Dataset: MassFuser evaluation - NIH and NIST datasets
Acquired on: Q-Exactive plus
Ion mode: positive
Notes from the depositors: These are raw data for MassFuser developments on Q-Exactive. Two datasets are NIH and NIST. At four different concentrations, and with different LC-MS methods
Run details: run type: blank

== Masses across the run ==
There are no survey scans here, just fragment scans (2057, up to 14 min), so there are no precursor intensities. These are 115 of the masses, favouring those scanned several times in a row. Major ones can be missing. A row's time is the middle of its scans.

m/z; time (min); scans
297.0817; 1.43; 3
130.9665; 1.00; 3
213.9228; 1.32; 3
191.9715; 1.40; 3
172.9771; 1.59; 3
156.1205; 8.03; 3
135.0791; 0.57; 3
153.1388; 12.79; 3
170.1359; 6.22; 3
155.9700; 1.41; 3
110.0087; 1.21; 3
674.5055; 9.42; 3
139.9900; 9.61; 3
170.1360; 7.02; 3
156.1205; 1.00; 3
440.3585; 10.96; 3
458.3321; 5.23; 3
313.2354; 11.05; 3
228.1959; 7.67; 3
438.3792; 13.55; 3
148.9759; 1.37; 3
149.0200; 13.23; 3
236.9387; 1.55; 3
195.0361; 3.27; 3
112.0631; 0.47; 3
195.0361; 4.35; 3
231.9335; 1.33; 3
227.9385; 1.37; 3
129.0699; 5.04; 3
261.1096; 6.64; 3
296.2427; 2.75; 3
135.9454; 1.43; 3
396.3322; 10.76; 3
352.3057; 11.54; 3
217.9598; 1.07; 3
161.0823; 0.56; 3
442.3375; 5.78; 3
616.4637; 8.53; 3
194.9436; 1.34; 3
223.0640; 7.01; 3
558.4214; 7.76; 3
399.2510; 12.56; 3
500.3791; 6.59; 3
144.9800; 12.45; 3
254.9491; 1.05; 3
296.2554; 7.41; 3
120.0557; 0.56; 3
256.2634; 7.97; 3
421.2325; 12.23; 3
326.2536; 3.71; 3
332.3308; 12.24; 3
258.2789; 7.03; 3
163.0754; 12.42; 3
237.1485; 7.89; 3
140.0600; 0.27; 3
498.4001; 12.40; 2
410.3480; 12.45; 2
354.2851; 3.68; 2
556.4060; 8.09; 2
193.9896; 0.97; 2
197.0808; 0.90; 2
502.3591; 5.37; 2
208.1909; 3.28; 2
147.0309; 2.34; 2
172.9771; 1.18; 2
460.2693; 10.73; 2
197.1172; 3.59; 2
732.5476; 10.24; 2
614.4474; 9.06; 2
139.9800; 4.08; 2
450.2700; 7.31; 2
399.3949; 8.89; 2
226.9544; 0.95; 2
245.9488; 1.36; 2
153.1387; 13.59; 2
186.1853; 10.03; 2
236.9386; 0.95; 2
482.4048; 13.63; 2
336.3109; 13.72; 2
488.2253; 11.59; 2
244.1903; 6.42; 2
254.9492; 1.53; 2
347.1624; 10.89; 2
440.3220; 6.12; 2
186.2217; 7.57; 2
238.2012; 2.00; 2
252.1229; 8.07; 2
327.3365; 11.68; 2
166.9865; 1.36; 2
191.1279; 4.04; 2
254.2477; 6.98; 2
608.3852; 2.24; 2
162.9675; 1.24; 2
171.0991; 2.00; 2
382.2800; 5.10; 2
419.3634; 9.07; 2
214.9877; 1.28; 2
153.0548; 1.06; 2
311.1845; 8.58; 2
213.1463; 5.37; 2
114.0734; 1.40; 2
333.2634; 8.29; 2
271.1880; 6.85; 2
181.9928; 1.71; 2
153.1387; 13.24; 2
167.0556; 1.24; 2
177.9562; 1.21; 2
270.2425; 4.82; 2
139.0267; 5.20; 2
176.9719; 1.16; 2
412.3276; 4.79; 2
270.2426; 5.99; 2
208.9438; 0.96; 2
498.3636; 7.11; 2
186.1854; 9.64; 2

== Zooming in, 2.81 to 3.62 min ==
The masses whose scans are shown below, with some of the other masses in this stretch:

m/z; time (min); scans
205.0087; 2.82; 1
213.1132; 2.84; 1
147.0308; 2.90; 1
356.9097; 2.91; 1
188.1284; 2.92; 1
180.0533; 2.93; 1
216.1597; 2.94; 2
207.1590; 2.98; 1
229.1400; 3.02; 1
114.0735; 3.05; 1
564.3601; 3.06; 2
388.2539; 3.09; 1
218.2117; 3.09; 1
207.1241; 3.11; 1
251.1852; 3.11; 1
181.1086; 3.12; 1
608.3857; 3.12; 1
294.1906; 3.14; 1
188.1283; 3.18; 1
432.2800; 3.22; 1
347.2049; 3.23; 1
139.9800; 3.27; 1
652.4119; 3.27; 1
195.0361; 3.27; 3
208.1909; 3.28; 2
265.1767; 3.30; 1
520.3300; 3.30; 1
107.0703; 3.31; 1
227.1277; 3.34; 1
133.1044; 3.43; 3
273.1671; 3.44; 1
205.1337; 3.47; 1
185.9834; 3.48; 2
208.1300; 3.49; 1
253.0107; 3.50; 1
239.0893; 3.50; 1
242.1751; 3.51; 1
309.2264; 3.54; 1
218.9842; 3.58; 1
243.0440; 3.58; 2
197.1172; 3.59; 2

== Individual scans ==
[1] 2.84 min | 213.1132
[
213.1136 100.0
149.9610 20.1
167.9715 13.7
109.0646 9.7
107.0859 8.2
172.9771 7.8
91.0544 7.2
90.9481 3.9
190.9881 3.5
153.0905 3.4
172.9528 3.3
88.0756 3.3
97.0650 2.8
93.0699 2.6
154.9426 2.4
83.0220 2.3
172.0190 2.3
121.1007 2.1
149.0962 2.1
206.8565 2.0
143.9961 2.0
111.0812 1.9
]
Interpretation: Mass differences fit CH2O2 + H2O to 149.0962.

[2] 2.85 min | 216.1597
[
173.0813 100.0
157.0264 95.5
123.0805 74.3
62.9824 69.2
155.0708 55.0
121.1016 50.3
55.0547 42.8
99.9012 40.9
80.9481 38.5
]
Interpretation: Tentative composition C11H22NO3+.

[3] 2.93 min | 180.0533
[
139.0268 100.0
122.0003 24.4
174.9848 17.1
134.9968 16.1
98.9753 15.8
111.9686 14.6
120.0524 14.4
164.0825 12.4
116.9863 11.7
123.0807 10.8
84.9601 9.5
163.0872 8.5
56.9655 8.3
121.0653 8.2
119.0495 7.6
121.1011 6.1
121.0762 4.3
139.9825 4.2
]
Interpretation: Likely calcium adduct ion: CaC2H12N4O3+. (p = 0.64)

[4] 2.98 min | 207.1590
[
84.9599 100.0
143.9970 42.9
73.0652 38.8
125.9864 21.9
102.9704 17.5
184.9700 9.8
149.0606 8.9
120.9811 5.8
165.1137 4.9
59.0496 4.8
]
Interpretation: Likely formula C10H22O4 ([M+H]+, ion C10H23O4+). Some main peaks are unassigned, so the spectrum may be mixed.

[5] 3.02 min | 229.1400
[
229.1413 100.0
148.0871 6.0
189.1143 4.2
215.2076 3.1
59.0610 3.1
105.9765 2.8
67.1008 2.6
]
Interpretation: Tentative composition C10H22NaO4+. This ion alone may not settle the call.

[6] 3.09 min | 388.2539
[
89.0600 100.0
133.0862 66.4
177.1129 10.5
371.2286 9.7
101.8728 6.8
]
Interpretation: Octaethylene glycol, OCCOCCOCCOCCOCCOCCOCCOCCO; C16H34O9, [M+NH4]+. No standard was run. (p = 0.91). Class: Organooxygen compounds.
Possible structures for C16H34O9 [M+NH4]+ (probability): Octaethylene glycol, OCCOCCOCCOCCOCCOCCOCCOCCO (0.91); not listed (0.09)
Peak assignments: 371.2286 = C16H35O9+ (NH3 lost); 177.1129 = C8H17O4+ (*CCOCCOCCOCCO); 133.0862 = C6H13O3+ (*CCOCCOCCO); 89.0600 = C4H9O2+ (*CCOCCO)

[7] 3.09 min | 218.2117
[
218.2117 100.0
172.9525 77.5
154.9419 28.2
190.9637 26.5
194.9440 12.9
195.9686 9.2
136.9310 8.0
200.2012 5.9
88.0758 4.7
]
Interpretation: Composition C12H28NO2+; not identified further. Some main peaks are unassigned, so the spectrum may be mixed.

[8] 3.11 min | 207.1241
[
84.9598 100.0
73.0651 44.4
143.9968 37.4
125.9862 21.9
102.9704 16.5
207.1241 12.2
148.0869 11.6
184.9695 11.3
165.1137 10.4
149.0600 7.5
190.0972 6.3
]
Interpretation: Tentative composition C10H15N4O+. The call may need more than this one scan. Some main peaks are unassigned, so the spectrum may be mixed.

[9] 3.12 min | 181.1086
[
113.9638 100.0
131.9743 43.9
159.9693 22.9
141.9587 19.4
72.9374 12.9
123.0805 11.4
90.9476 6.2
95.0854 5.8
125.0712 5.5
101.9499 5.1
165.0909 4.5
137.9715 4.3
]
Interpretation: Unassigned.

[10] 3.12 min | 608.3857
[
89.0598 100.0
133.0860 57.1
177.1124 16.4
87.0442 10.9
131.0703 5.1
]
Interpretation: [M+NH4]+ of C26H54O14. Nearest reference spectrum HO-PEG13-OH, OCCOCCOCCOCCOCCOCCOCCOCCOCCOCCOCCOCCOCCO; the fit is partial, so an isomer is as likely.
Peak assignments: 177.1124 = C8H17O4+; 133.0860 = C6H13O3+; 89.0598 = C4H9O2+; 87.0442 = C4H7O2+

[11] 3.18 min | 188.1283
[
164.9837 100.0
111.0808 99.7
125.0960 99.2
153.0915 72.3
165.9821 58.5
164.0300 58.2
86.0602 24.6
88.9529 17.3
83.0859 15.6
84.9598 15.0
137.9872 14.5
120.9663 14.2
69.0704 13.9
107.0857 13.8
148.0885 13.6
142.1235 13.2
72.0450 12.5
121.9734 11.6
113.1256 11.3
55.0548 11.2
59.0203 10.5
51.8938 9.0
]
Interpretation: Composition C9H18NO3+; not identified further. (p = 1.00).
Peak assignments: 153.0915 = C9H13O2+ (H2O + NH3 lost); 125.0960 = C8H13O+ (CH5NO2 lost); 111.0808 = C7H11O+ (C2H7NO2 lost); 107.0857 = C8H11+; 83.0859 = C6H11+; 69.0704 = C5H9+; 55.0548 = C4H7+

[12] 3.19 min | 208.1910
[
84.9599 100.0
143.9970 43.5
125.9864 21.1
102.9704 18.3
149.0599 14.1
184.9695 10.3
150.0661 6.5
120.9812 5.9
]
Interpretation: Tentative composition C10H26NO3+. The call may need more than this one scan. Some main peaks are unassigned, so the spectrum may be mixed.

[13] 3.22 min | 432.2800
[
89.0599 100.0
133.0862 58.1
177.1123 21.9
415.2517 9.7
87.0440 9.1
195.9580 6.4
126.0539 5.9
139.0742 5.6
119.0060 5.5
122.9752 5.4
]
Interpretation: Nonaethylene glycol, OCCOCCOCCOCCOCCOCCOCCOCCOCCO or a close isomer (C18H38O10, [M+NH4]+). (p = 0.93).
Possible structures for C18H38O10 [M+NH4]+ (probability): Nonaethylene glycol, OCCOCCOCCOCCOCCOCCOCCOCCOCCO (0.43); not listed (0.57)
Peak assignments: 177.1123 = C8H17O4+; 133.0862 = C6H13O3+; 89.0599 = C4H9O2+; 87.0440 = C4H7O2+

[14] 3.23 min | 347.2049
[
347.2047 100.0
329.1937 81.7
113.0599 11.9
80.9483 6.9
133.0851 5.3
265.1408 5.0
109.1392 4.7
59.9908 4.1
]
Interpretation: Mass differences fit H2O to 329.1937.

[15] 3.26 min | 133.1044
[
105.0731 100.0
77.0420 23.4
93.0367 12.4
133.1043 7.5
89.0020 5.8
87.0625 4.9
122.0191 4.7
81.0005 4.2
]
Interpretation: Likely formula C7H16S ([M+H]+, ion C7H17S+). (p = 0.83). Class: Thiols.
Possible structures for C7H16S [M+H]+ (probability): Heptane-1-thiol, CCCCCCCS (0.26); not listed (0.74)
Peak assignments: 133.1043 = precursor; 105.0731 = C5H13S+ (C2H4 lost); 77.0420 = C3H9S+ (C4H8 lost)

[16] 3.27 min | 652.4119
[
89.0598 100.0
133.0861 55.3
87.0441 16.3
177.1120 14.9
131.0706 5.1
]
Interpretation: Formula C28H58O15, ion [M+NH4]+. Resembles HO-PEG14-OH (OCCOCCOCCOCCOCCOCCOCCOCCOCCOCCOCCOCCOCCOCCO) but not peak for peak; possibly an isomer.
Peak assignments: 177.1120 = C8H17O4+; 133.0861 = C6H13O3+; 131.0706 = C6H11O3+; 89.0598 = C4H9O2+; 87.0441 = C4H7O2+

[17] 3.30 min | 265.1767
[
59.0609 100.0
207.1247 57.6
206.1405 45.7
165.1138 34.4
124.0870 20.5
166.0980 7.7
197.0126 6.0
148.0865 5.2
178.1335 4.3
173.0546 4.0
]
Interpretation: Unassigned.

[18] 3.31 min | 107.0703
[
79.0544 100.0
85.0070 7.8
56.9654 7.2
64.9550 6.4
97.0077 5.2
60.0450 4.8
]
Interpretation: Likely formula C4H10O3 ([M+H]+, ion C4H11O3+). Some main peaks are unassigned, so the spectrum may be mixed.

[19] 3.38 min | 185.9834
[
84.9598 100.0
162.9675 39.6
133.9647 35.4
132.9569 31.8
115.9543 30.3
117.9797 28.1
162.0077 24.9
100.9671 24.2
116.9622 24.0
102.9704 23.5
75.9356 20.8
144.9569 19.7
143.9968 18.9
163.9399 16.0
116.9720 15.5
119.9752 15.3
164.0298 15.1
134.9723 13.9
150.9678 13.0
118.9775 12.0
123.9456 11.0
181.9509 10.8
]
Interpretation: Reads as inorganic or metal-containing ion. (p = 0.80)

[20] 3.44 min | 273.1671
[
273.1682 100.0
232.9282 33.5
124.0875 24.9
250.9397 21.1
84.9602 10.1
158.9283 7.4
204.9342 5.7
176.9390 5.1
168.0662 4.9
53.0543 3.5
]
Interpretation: Reads as inorganic or metal-containing ion. (p = 0.80)

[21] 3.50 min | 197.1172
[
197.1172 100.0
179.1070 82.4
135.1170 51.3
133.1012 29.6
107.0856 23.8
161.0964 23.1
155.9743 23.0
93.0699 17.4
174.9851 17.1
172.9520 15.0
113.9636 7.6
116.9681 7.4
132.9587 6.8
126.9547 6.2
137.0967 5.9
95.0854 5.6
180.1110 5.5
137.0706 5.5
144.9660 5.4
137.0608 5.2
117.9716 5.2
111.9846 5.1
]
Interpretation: [M+H]+ of C11H16O3, probably Loliolide, CC1(C)CC(O)CC2(C)OC(=O)C=C12. (p = 0.81). Class: Benzofurans.
Possible structures for C11H16O3 [M+H]+ (probability): Loliolide, CC1(C)CC(O)CC2(C)OC(=O)C=C12 (0.81); not listed (0.19)
Peak assignments: 197.1172 = precursor; 179.1070 = C11H15O2+ (H2O lost); 161.0964 = C11H13O+ (2 H2O lost); 137.0967 = C9H13O+ (C2H4O2 lost); 137.0608 = C8H9O2+ (C3H8O lost); 135.1170 = C10H15+ (CH2O3 lost); 133.1012 = C10H13+ (CH2O2 + H2O lost); 107.0856 = C8H11+ (C3H6O3 lost); 95.0854 = C7H11+; 93.0699 = C7H9+

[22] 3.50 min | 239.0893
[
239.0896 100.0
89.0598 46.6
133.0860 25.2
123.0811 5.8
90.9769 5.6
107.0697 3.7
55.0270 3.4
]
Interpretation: Tentative composition C10H16NaO5+. The call may need more than this one scan. (p = 0.53).
Peak assignments: 239.0896 = precursor; 133.0860 = C6H13O3+; 123.0811 = C8H11O+; 107.0697 = C4H11O3+; 89.0598 = C4H9O2+

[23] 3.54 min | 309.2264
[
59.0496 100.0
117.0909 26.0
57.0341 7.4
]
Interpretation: Composition C15H33O6+; not identified further. (p = 1.00). Class: Organooxygen compounds.
Peak assignments: 117.0909 = C6H13O2+; 59.0496 = C3H7O+; 57.0341 = C3H5O+

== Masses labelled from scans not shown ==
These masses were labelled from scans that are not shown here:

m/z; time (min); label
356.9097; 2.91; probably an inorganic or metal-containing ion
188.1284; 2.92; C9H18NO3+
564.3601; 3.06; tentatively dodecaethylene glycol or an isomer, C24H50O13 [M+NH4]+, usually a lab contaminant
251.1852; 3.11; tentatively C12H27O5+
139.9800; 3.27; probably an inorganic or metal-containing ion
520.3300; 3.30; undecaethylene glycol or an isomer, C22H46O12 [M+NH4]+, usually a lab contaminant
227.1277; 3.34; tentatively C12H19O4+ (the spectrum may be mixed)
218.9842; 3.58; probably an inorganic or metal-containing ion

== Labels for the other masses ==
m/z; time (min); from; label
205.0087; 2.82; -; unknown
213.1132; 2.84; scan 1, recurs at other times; unknown (perhaps background, or a peak's tail)
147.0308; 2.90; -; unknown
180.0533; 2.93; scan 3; probably a calcium adduct ion
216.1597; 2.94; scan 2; tentatively C11H22NO3+
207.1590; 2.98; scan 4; probably C10H22O4 [M+H]+ (the spectrum may be mixed)
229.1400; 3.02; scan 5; tentatively C10H22NaO4+
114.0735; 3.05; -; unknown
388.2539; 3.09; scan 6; Octaethylene glycol, C16H34O9 [M+NH4]+, usually a lab contaminant
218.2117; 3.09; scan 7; probably C12H28NO2+ (the spectrum may be mixed)
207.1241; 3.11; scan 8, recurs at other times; tentatively C10H15N4O+ (the spectrum may be mixed) (perhaps background, or a peak's tail)
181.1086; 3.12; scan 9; unknown
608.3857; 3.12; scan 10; tentatively HO-PEG13-OH or an isomer, C26H54O14 [M+NH4]+, usually a lab contaminant
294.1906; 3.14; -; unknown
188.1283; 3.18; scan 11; C9H18NO3+
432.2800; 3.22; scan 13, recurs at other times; Nonaethylene glycol or an isomer, C18H38O10 [M+NH4]+, usually a lab contaminant (perhaps background, or a peak's tail)
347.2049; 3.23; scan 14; unknown
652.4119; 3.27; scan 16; tentatively HO-PEG14-OH or an isomer, C28H58O15 [M+NH4]+, usually a lab contaminant
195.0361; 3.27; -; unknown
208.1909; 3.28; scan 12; tentatively C10H26NO3+ (the spectrum may be mixed)
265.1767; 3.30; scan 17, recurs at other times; unknown (perhaps background, or a peak's tail)
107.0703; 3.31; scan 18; probably C4H10O3 [M+H]+ (the spectrum may be mixed)
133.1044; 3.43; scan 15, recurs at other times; probably C7H16S [M+H]+ (perhaps background, or a peak's tail)
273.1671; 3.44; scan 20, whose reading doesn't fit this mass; unknown
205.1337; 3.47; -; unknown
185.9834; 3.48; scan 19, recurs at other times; probably an inorganic or metal-containing ion (perhaps background, or a peak's tail)
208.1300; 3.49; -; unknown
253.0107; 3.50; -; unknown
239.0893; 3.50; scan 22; tentatively C10H16NaO5+
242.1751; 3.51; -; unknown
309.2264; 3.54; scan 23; C15H33O6+
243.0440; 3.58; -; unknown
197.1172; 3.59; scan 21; likely Loliolide, C11H16O3 [M+H]+